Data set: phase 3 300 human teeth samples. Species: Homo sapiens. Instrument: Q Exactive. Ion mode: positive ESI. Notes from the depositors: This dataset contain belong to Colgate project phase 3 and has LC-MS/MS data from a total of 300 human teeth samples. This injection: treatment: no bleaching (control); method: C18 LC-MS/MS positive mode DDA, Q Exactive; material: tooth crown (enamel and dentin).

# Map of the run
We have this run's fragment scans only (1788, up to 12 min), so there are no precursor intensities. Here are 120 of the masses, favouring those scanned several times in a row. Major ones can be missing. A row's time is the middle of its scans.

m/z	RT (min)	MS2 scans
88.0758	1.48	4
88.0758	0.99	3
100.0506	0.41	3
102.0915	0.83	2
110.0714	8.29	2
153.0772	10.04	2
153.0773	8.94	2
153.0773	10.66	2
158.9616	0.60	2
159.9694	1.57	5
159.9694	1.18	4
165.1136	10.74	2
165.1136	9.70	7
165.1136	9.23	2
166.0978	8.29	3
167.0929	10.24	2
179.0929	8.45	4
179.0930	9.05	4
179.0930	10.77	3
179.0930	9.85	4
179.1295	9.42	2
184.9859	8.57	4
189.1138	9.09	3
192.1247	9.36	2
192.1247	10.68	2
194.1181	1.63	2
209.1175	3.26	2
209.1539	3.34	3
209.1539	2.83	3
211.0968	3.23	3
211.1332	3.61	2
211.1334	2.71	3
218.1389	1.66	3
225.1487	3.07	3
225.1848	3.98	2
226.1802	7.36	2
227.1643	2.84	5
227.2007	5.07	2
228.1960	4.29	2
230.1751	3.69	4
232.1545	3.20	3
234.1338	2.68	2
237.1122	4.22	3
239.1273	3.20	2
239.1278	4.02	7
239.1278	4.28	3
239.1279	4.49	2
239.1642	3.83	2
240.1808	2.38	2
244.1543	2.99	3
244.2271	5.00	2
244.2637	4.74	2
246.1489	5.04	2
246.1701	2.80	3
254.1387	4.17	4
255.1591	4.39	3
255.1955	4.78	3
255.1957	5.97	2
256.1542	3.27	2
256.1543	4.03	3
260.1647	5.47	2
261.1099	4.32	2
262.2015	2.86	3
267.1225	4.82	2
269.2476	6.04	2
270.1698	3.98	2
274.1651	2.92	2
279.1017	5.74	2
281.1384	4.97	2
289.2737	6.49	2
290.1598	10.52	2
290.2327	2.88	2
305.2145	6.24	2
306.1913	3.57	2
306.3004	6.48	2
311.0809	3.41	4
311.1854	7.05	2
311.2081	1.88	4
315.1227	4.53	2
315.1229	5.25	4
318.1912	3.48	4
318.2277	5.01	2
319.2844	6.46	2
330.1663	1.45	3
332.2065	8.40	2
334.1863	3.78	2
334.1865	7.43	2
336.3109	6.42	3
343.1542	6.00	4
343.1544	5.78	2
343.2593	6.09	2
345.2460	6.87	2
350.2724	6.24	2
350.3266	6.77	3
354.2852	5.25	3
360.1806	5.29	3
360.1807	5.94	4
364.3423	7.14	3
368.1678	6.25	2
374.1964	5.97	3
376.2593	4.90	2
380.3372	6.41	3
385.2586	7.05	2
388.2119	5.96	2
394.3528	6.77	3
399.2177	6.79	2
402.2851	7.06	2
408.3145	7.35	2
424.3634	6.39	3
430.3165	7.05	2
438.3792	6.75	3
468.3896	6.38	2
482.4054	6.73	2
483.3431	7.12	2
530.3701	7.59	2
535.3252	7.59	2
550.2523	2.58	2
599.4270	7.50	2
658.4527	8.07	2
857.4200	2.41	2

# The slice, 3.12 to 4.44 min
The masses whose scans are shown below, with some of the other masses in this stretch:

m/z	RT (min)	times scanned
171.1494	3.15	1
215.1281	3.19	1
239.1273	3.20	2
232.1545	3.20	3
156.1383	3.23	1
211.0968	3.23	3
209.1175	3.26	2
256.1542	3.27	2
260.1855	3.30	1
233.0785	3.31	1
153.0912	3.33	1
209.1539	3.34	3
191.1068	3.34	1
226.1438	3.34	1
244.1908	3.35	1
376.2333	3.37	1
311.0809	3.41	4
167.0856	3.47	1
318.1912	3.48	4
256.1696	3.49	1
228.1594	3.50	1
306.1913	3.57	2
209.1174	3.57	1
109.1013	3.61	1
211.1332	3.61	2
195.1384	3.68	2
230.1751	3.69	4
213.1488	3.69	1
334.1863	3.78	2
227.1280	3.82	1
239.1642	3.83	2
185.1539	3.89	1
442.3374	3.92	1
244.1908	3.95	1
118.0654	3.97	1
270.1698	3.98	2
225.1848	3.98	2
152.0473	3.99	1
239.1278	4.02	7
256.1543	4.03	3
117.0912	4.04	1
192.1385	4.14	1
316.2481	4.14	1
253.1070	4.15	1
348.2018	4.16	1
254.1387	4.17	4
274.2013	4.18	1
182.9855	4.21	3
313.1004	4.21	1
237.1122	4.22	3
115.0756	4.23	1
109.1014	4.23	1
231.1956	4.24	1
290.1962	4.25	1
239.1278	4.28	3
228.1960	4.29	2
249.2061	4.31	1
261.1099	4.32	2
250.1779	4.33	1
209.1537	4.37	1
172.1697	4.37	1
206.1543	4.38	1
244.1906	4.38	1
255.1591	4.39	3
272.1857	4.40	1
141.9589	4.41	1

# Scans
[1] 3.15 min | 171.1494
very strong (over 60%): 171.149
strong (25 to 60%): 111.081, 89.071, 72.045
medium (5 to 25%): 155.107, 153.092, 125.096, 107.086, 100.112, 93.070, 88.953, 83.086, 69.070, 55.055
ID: Ion C9H19N2O+, likely [M+H]+ of C9H18N2O; structure open. (p = 0.97).
Fragment ions: 55.055 = C4H7+ (loss of C5H12N2O); 69.070 = C5H9+ (loss of C4H10N2O); 72.045 = C3H6NO+ (loss of C6H13N); 83.086 = C6H11+ (loss of C3H8N2O); 89.071 = C3H9N2O+ (loss of C6H10); 93.070 = C7H9+; 100.112 = C6H14N+ (loss of C3H5NO); 107.086 = C8H11+; 111.081 = C7H11O+ (loss of C2H8N2); 125.096 = C8H13O+ (loss of CH6N2); 171.149 = precursor

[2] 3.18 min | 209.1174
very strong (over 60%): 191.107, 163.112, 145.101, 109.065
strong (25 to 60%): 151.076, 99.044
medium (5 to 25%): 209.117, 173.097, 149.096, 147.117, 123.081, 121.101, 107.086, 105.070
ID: Composition C12H17O3+; not identified further. (p = 1.00).
Fragment ions: 99.044 = C5H7O2+ (loss of C7H10O); 105.070 = C8H9+ (loss of C4H8O3); 107.086 = C8H11+ (loss of C4H6O3); 109.065 = C7H9O+ (loss of C5H8O2); 121.101 = C9H13+ (loss of C3H4O3); 123.081 = C8H11O+ (loss of C4H6O2); 145.101 = C11H13+ (loss of CH2O2 + H2O); 147.117 = C11H15+ (loss of CH2O3); 149.096 = C10H13O+ (loss of C2H4O2); 151.076 = C9H11O2+ (loss of C3H6O); 163.112 = C11H15O+ (loss of CH2O2); 173.097 = C12H13O+ (loss of 2 H2O); 191.107 = C12H15O2+ (loss of H2O); 209.117 = precursor

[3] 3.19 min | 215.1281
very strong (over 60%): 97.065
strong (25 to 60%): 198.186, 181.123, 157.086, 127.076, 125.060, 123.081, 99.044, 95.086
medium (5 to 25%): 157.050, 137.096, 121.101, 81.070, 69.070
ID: Composition C11H19O4+; not identified further. (p = 1.00).
Fragment ions: 69.070 = C5H9+ (loss of C6H10O4); 81.070 = C6H9+ (loss of C5H10O4); 95.086 = C7H11+ (loss of C4H8O4); 97.065 = C6H9O+ (loss of C5H10O3); 99.044 = C5H7O2+ (loss of C6H12O2); 121.101 = C9H13+ (loss of C2H6O4); 123.081 = C8H11O+ (loss of C3H8O3); 125.060 = C7H9O2+ (loss of C4H10O2); 127.076 = C7H11O2+ (loss of C4H8O2); 137.096 = C9H13O+ (loss of C2H6O3); 157.050 = C7H9O4+ (loss of C4H10); 157.086 = C8H13O3+ (loss of C3H6O)

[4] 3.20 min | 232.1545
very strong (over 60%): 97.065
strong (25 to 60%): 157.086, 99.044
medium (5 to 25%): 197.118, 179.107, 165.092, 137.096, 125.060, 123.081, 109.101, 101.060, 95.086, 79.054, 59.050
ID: Composition C11H22NO4+; not identified further. (p = 1.00).
Fragment ions: 59.050 = C3H7O+ (loss of C8H15NO3); 79.054 = C6H7+; 95.086 = C7H11+ (loss of C4H11NO4); 97.065 = C6H9O+ (loss of C5H13NO3); 99.044 = C5H7O2+ (loss of C6H15NO2); 101.060 = C5H9O2+ (loss of C6H13NO2); 109.101 = C8H13+ (loss of C3H9NO4); 123.081 = C8H11O+; 125.060 = C7H9O2+; 137.096 = C9H13O+; 157.086 = C8H13O3+ (loss of C3H9NO); 165.092 = C10H13O2+; 179.107 = C11H15O2+ (loss of 2 H2O + NH3); 197.118 = C11H17O3+ (loss of H2O + NH3)

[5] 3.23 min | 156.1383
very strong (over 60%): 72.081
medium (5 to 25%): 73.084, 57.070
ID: Composition C9H18NO+; not identified further. (p = 1.00).
Fragment ions: 57.070 = C4H9+ (loss of C5H9NO); 72.081 = C4H10N+ (loss of C5H8O)

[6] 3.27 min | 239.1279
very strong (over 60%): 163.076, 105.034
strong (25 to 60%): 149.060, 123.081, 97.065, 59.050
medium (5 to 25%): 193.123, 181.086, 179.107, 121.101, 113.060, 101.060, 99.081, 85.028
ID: Composition C13H19O4+; not identified further. (p = 0.99). Likely class: Benzene and substituted derivatives.
Fragment ions: 59.050 = C3H7O+ (loss of C10H12O3); 85.028 = C4H5O2+ (loss of C9H14O2); 97.065 = C6H9O+ (loss of C7H10O3); 99.081 = C6H11O+ (loss of C7H8O3); 101.060 = C5H9O2+ (loss of C8H10O2); 105.034 = C7H5O+ (loss of C6H14O3); 113.060 = C6H9O2+ (loss of C7H10O2); 121.101 = C9H13+ (loss of C4H6O4); 123.081 = C8H11O+ (loss of C5H8O3); 149.060 = C9H9O2+ (loss of C4H10O2); 163.076 = C10H11O2+ (loss of C3H8O2); 179.107 = C11H15O2+ (loss of C2H4O2); 181.086 = C10H13O3+ (loss of C3H6O); 193.123 = C12H17O2+ (loss of CH2O2)

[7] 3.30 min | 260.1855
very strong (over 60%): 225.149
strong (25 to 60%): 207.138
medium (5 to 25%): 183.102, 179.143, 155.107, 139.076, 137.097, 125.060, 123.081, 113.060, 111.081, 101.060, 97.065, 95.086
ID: Composition C13H26NO4+; not identified further. (p = 1.00).
Fragment ions: 95.086 = C7H11+ (loss of C6H15NO4); 97.065 = C6H9O+ (loss of C7H17NO3); 101.060 = C5H9O2+ (loss of C8H17NO2); 111.081 = C7H11O+ (loss of C6H15NO3); 113.060 = C6H9O2+ (loss of C7H17NO2); 123.081 = C8H11O+; 125.060 = C7H9O2+; 137.097 = C9H13O+; 139.076 = C8H11O2+; 155.107 = C9H15O2+ (loss of C4H11NO2); 179.143 = C12H19O+; 183.102 = C10H15O3+; 207.138 = C13H19O2+ (loss of 2 H2O + NH3); 225.149 = C13H21O3+ (loss of H2O + NH3)

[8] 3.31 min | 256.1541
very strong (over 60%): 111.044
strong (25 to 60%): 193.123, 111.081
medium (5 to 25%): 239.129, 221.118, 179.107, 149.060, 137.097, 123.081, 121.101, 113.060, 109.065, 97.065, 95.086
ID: Ion C13H22NO4+, likely [M+NH4]+ of C13H18O4; structure open. (p = 0.94).
Fragment ions: 95.086 = C7H11+ (loss of C6H11NO4); 97.065 = C6H9O+ (loss of C7H13NO3); 109.065 = C7H9O+ (loss of C6H13NO3); 111.044 = C6H7O2+ (loss of C7H15NO2); 111.081 = C7H11O+ (loss of C6H11NO3); 113.060 = C6H9O2+ (loss of C7H13NO2); 121.101 = C9H13+ (loss of C4H9NO4); 123.081 = C8H11O+ (loss of C5H11NO3); 137.097 = C9H13O+ (loss of C4H9NO3); 179.107 = C11H15O2+ (loss of C2H7NO2); 193.123 = C12H17O2+ (loss of CH5NO2); 221.118 = C13H17O3+ (loss of H2O + NH3); 239.129 = C13H19O4+ (loss of NH3)

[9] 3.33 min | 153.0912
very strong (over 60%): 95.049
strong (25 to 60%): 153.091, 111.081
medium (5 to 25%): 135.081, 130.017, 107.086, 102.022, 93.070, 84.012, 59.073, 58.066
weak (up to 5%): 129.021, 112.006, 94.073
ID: Ion C9H13O2+, likely [M+H]+ of C9H12O2; structure open. (p = 0.90).
Fragment ions: 93.070 = C7H9+ (loss of C2H4O2); 95.049 = C6H7O+ (loss of C3H6O); 107.086 = C8H11+ (loss of CH2O2); 111.081 = C7H11O+ (loss of C2H2O); 135.081 = C9H11O+ (loss of H2O); 153.091 = precursor

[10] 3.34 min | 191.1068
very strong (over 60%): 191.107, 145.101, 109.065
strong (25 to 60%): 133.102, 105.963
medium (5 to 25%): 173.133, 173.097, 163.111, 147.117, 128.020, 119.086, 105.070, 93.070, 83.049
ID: Composition C12H15O2+; not identified further. (p = 1.00).
Fragment ions: 83.049 = C5H7O+ (loss of C7H8O); 93.070 = C7H9+ (loss of C5H6O2); 105.070 = C8H9+ (loss of C4H6O2); 109.065 = C7H9O+ (loss of C5H6O); 119.086 = C9H11+ (loss of C3H4O2); 133.102 = C10H13+ (loss of C2H2O2); 145.101 = C11H13+ (loss of CH2O2); 147.117 = C11H15+ (loss of CO2); 163.111 = C11H15O+ (loss of CO); 173.097 = C12H13O+ (loss of H2O); 191.107 = precursor

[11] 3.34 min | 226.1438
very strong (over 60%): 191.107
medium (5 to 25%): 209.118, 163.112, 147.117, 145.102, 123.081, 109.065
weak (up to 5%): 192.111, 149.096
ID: Composition C12H20NO3+; not identified further. (p = 1.00).
Fragment ions: 109.065 = C7H9O+ (loss of C5H11NO2); 123.081 = C8H11O+ (loss of C4H9NO2); 145.102 = C11H13+; 147.117 = C11H15+ (loss of CH5NO3); 149.096 = C10H13O+ (loss of C2H7NO2); 163.112 = C11H15O+ (loss of CH5NO2); 191.107 = C12H15O2+ (loss of H2O + NH3); 209.118 = C12H17O3+ (loss of NH3)

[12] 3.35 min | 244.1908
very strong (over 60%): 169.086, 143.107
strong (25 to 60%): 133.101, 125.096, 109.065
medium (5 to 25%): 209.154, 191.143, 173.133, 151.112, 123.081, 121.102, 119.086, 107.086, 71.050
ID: Ion C13H26NO3+, likely [M+NH4]+ of C13H22O3; structure open. (p = 0.98).
Fragment ions: 71.050 = C4H7O+ (loss of C9H19NO2); 107.086 = C8H11+; 109.065 = C7H9O+; 119.086 = C9H11+; 121.102 = C9H13+; 123.081 = C8H11O+; 125.096 = C8H13O+ (loss of C5H13NO2); 133.101 = C10H13+; 143.107 = C8H15O2+ (loss of C5H11NO); 151.112 = C10H15O+; 173.133 = C13H17+; 191.143 = C13H19O+ (loss of 2 H2O + NH3); 209.154 = C13H21O2+ (loss of H2O + NH3)

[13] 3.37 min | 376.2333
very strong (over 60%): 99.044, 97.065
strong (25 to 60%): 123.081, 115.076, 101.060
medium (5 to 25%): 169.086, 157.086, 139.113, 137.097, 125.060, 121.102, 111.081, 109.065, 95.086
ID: Ion C18H34NO7+, likely [M+NH4]+ of C18H30O7; structure open. (p = 0.94).
Fragment ions: 95.086 = C7H11+; 97.065 = C6H9O+; 99.044 = C5H7O2+; 101.060 = C5H9O2+; 109.065 = C7H9O+; 111.081 = C7H11O+; 115.076 = C6H11O2+; 121.102 = C9H13+; 123.081 = C8H11O+; 125.060 = C7H9O2+; 137.097 = C9H13O+; 139.113 = C9H15O+; 157.086 = C8H13O3+; 169.086 = C9H13O3+

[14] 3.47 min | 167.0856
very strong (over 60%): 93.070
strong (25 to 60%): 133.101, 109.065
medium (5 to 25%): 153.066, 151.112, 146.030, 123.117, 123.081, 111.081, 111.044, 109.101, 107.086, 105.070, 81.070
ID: No confident formula. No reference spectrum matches.

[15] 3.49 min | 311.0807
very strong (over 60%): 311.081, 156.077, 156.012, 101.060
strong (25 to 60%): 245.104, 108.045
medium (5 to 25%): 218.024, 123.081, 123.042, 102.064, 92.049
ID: Level 3: C12H14N4O4S | [M+H]+ | Sulfadimethoxine or isomer | COc1cc(NS(=O)(=O)c2ccc(N)cc2)nc(OC)n1 Alternative with the same formula: Sulfadoxine (COc1ncnc(NS(=O)(=O)c2ccc(N)cc2)c1OC). Compound class: Benzenoids > Benzene and substituted derivatives.
Fragment ions: 92.049 = C6H6N+; 108.045 = C6H6NO+; 156.012 = C6H6NO2S+ (loss of C6H9N3O2); 156.077 = C6H10N3O2+ (loss of C6H5NO2S); 218.024 = C6H8N3O4S+ (loss of C6H7N); 245.104 = C12H13N4O2+ (loss of H2O2S); 311.081 = precursor

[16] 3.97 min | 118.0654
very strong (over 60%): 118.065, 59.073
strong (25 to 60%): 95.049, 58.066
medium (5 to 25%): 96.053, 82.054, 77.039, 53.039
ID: Composition C8H8N+; not identified further.

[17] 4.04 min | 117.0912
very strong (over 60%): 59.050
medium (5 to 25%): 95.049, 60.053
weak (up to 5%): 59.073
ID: Composition C6H13O2+; not identified further. (p = 1.00).
Fragment ions: 59.050 = C3H7O+ (loss of C3H6O)

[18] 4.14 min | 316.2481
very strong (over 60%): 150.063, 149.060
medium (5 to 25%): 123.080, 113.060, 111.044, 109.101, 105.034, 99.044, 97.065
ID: Ion formula probably C17H34NO4+. (p = 0.55).
Fragment ions: 97.065 = C6H9O+; 99.044 = C5H7O2+; 105.034 = C7H5O+; 109.101 = C8H13+; 111.044 = C6H7O2+; 113.060 = C6H9O2+; 123.080 = C8H11O+; 149.060 = C9H9O2+

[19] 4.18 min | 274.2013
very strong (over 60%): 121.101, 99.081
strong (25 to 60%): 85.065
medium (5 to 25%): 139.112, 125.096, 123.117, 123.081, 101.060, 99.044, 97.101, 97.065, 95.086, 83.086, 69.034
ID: Ion C14H28NO4+, likely [M+NH4]+ of C14H24O4; structure open. (p = 0.85).
Fragment ions: 69.034 = C4H5O+; 83.086 = C6H11+ (loss of C8H17NO4); 85.065 = C5H9O+ (loss of C9H19NO3); 95.086 = C7H11+ (loss of C7H17NO4); 97.065 = C6H9O+ (loss of C8H19NO3); 97.101 = C7H13+ (loss of C7H15NO4); 99.044 = C5H7O2+ (loss of C9H21NO2); 99.081 = C6H11O+ (loss of C8H17NO3); 101.060 = C5H9O2+ (loss of C9H19NO2); 121.101 = C9H13+; 123.081 = C8H11O+; 123.117 = C9H15+ (loss of C5H13NO4); 125.096 = C8H13O+ (loss of C6H15NO3); 139.112 = C9H15O+ (loss of C5H13NO3)

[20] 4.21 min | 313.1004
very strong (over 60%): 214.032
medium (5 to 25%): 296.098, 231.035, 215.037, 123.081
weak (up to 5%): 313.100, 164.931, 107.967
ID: Ion formula probably C17H17N2O2S+. (p = 0.67).
Fragment ions: 123.081 = C8H11O+ (loss of C9H6N2OS); 214.032 = C12H8NOS+ (loss of C5H9NO); 296.098 = C17H16N2OS+•; 313.100 = precursor

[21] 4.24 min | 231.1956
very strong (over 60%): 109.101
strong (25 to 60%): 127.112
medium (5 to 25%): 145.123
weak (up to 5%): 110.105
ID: Ion C13H27O3+, likely [M+H]+ of C13H26O3; structure open. (p = 0.99). Likely class: Fatty Acyls.
Fragment ions: 109.101 = C8H13+; 127.112 = C8H15O+ (loss of C5H12O2); 145.123 = C8H17O2+ (loss of C5H10O)

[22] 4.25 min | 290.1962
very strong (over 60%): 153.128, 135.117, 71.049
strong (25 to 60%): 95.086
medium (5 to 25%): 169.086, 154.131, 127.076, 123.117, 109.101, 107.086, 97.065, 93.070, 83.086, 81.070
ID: Ion C14H28NO5+, likely [M+NH4]+ of C14H24O5; structure open. (p = 0.81).
Fragment ions: 71.049 = C4H7O+; 81.070 = C6H9+; 83.086 = C6H11+; 93.070 = C7H9+; 95.086 = C7H11+ (loss of C7H17NO5); 97.065 = C6H9O+ (loss of C8H19NO4); 107.086 = C8H11+; 109.101 = C8H13+ (loss of C6H15NO5); 123.117 = C9H15+ (loss of C5H13NO5); 127.076 = C7H11O2+ (loss of C7H17NO3); 135.117 = C10H15+; 153.128 = C10H17O+ (loss of C4H11NO4)

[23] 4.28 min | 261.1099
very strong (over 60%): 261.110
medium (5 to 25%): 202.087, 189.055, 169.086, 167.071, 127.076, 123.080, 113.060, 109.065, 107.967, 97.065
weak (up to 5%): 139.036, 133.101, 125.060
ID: Ion formula probably C13H18NaO4+. This scan alone may not settle the call. (p = 0.67).
Fragment ions: 97.065 = C6H9O+ (loss of C7H9NaO3); 109.065 = C7H9O+ (loss of C6H9NaO3); 113.060 = C6H9O2+ (loss of C7H9NaO2); 123.080 = C8H11O+ (loss of C5H7NaO3); 125.060 = C7H9O2+ (loss of C6H9NaO2); 127.076 = C7H11O2+ (loss of C6H7NaO2); 133.101 = C10H13+ (loss of C3H5NaO4); 167.071 = C9H11O3+ (loss of C4H7NaO); 169.086 = C9H13O3+ (loss of C4H5NaO); 261.110 = precursor
Ranked candidates for C13H18O4 [M+Na]+: ethyl (2S)-2-ethoxy-3-(4-hydroxyphenyl)propanoate, CCOC(=O)C(Cc1ccc(O)cc1)OCC: 0.17; Stachyline D, CC(C)C(O)COc1ccc(CC(=O)O)cc1: 0.04; not listed: 0.79

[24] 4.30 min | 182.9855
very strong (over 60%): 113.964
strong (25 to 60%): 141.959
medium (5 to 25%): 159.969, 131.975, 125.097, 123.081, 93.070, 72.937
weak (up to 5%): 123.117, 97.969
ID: Likely inorganic or metal-containing ion. (p = 0.80)

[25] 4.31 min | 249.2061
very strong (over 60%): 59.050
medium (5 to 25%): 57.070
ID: Ion C13H29O4+, likely [M+H]+ of C13H28O4; structure open. (p = 0.96). Likely class: Organooxygen compounds.
Fragment ions: 57.070 = C4H9+ (loss of C9H20O4); 59.050 = C3H7O+ (loss of C10H22O3)
Ranked candidates for C13H28O4 [M+H]+: Tri(propylene glycol) butyl ether, CCCCOCC(C)OCC(C)OCC(C)O: 0.11; 2-[2-(2-butoxypropoxy)propoxy]propan-1-ol, CCCCOC(C)COC(C)COC(C)CO: 0.04; 3-[3-(3-butoxypropoxy)propoxy]propan-1-ol, CCCCOCCCOCCCOCCCO: 0.03; not listed: 0.82

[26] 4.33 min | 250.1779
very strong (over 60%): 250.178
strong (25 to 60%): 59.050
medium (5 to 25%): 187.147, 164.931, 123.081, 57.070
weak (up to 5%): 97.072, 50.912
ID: [M+Na]+ of C13H25NO2; a weak lead is 13-aminotridec-8-enoic acid, NCCCCC=CCCCCCCC(=O)O or something close to it. (p = 0.62). Likely class: Fatty Acyls. This ion alone may not settle the call.
Fragment ions: 57.070 = C4H9+ (loss of C9H16NNaO2); 59.050 = C3H7O+ (loss of C10H18NNaO); 123.081 = C8H11O+; 250.178 = precursor

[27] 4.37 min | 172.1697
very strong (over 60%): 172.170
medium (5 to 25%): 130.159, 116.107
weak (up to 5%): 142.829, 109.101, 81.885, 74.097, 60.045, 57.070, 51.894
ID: [M+H]+ of C10H21NO, probably N,N-Dibutylacetamide, CCCCN(CCCC)C(C)=O. (p = 0.71).
Fragment ions: 57.070 = C4H9+ (loss of C6H13NO); 60.045 = C2H6NO+ (loss of C8H16); 74.097 = C4H12N+ (loss of C6H10O); 109.101 = C8H13+; 116.107 = C6H14NO+ (loss of C4H8); 130.159 = C8H20N+ (loss of C2H2O); 172.170 = precursor
Ranked candidates for C10H21NO [M+H]+: N,N-Dibutylacetamide, CCCCN(CCCC)C(C)=O: 0.71; not listed: 0.29

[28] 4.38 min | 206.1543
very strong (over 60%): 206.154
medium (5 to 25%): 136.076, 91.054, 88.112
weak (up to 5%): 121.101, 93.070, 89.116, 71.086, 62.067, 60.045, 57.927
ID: Ion C13H20NO+, likely [M+H]+ of C13H19NO; structure open. (p = 0.99). Likely class: Benzene and substituted derivatives.
Fragment ions: 60.045 = C2H6NO+ (loss of C11H14); 71.086 = C5H11+ (loss of C8H9NO); 88.112 = C5H14N+ (loss of C8H6O); 91.054 = C7H7+ (loss of C6H13NO); 93.070 = C7H9+ (loss of C6H11NO); 121.101 = C9H13+ (loss of C4H7NO); 136.076 = C8H10NO+ (loss of C5H10); 206.154 = precursor
Ranked candidates for C13H19NO [M+H]+: N-pentyl-2-phenylacetamide, CCCCCNC(=O)Cc1ccccc1: 0.09; N-(2-methylbutyl)-2-phenylacetamide, CCC(C)CNC(=O)Cc1ccccc1: 0.07; not listed: 0.84

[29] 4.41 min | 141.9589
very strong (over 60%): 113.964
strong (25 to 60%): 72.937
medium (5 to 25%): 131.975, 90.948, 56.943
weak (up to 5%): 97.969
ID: Reads as iron adduct ion (FeC3H4NO2+). (p = 0.97)

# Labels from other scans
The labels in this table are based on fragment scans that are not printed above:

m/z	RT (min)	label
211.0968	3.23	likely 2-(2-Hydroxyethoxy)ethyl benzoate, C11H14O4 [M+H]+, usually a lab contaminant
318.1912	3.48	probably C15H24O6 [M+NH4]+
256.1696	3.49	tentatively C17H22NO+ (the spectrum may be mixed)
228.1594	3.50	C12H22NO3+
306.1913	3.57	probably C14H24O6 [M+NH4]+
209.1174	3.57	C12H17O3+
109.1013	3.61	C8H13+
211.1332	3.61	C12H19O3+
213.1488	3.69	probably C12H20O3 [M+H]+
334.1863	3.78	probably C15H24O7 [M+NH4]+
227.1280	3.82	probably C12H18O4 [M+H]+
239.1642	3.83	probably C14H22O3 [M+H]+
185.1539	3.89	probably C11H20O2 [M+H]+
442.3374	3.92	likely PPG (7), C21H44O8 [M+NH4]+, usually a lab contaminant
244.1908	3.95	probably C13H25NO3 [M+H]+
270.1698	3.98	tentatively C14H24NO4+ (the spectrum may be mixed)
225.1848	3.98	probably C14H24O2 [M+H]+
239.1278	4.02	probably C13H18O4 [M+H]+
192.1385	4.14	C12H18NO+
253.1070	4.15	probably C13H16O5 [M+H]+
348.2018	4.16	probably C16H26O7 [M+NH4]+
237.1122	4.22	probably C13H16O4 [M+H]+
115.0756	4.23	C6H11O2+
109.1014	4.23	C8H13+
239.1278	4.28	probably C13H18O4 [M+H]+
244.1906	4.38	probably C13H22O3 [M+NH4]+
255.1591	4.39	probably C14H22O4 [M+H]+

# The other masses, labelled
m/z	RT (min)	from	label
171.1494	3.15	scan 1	probably C9H18N2O [M+H]+
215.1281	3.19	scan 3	C11H19O4+
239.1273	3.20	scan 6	C13H19O4+
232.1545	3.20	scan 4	C11H22NO4+
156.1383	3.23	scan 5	C9H18NO+
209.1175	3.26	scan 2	C12H17O3+
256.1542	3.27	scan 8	probably C13H18O4 [M+NH4]+
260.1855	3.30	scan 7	C13H26NO4+
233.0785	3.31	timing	probably [M+Na]+ of the molecule that gives 211.0968 (likely 2-(2-Hydroxyethoxy)ethyl benzoate), usually a lab contaminant
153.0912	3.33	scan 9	probably C9H12O2 [M+H]+
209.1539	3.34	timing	probably [M+H-H2O]+ of the molecule that gives 244.1908 (C13H22O3)
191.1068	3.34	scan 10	C12H15O2+
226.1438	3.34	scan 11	C12H20NO3+
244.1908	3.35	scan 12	probably C13H22O3 [M+NH4]+
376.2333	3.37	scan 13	probably C18H30O7 [M+NH4]+
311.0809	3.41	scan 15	tentatively Sulfadimethoxine or an isomer, C12H14N4O4S [M+H]+, often an added standard
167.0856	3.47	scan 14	unassigned
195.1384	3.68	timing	probably [M+H-H2O]+ of the molecule that gives 213.1488 (C12H20O3)
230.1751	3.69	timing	probably [M+NH4]+ of the molecule that gives 213.1488 (C12H20O3)
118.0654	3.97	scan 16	probably C8H8N+
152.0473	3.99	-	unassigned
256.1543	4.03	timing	probably [M+NH4]+ of the molecule that gives 239.1278 (C13H18O4)
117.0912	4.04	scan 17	C6H13O2+
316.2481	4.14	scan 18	tentatively C17H34NO4+
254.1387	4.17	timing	probably [M+NH4]+ of the molecule that gives 237.1122 (C13H16O4)
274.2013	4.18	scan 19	probably C14H24O4 [M+NH4]+
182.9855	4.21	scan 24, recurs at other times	probably an inorganic or metal-containing ion (perhaps background, or a peak's tail)
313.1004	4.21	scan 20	tentatively C17H17N2O2S+
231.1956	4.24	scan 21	probably C13H26O3 [M+H]+
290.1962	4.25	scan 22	probably C14H24O5 [M+NH4]+
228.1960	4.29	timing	probably [M+H]+ of the molecule that gives 250.1779 (tentatively 13-aminotridec-8-enoic acid or an isomer)
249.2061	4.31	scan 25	probably C13H28O4 [M+H]+
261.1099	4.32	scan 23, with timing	probably [M+Na]+ of the molecule that gives 239.1278 (C13H18O4)
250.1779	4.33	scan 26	tentatively 13-aminotridec-8-enoic acid or an isomer, C13H25NO2 [M+Na]+
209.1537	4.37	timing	probably [M+H-H2O]+ of the molecule that gives 244.1906 (C13H22O3)
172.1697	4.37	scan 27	likely N,N-Dibutylacetamide, C10H21NO [M+H]+, usually a lab contaminant
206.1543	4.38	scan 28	probably C13H19NO [M+H]+
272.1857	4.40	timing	probably [M+NH4]+ of the molecule that gives 255.1591 (C14H22O4)
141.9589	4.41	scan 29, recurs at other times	probably an iron adduct ion (perhaps background, or a peak's tail)

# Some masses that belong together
- At 3.23 min, 2 masses probably come from one molecule, likely 2-(2-Hydroxyethoxy)ethyl benzoate (C11H14O4), usually a lab contaminant: 211.0968 [M+H]+ and 233.0785 [M+Na]+.
- At 3.35 min, 2 masses probably come from one molecule, C13H22O3: 244.1908 [M+NH4]+ and 209.1539 [M+H-H2O]+.
- At 3.69 min, 3 masses probably come from one molecule, C12H20O3: 213.1488 [M+H]+, 230.1751 [M+NH4]+ and 195.1384 [M+H-H2O]+.
- At 4.02 min, 2 masses probably come from one molecule, C13H18O4: 239.1278 [M+H]+ and 256.1543 [M+NH4]+.
- At 4.22 min, 2 masses probably come from one molecule, C13H16O4: 237.1122 [M+H]+ and 254.1387 [M+NH4]+.
- At 4.28 min, 2 masses probably come from one molecule, C13H18O4: 239.1278 [M+H]+ and 261.1099 [M+Na]+.
- At 4.33 min, 2 masses probably come from one molecule, tentatively 13-aminotridec-8-enoic acid or an isomer (C13H25NO2): 250.1779 [M+Na]+ and 228.1960 [M+H]+.
- At 4.38 min, 2 masses probably come from one molecule, C13H22O3: 244.1906 [M+NH4]+ and 209.1537 [M+H-H2O]+.
- At 4.39 min, 2 masses probably come from one molecule, C14H22O4: 255.1591 [M+H]+ and 272.1857 [M+NH4]+.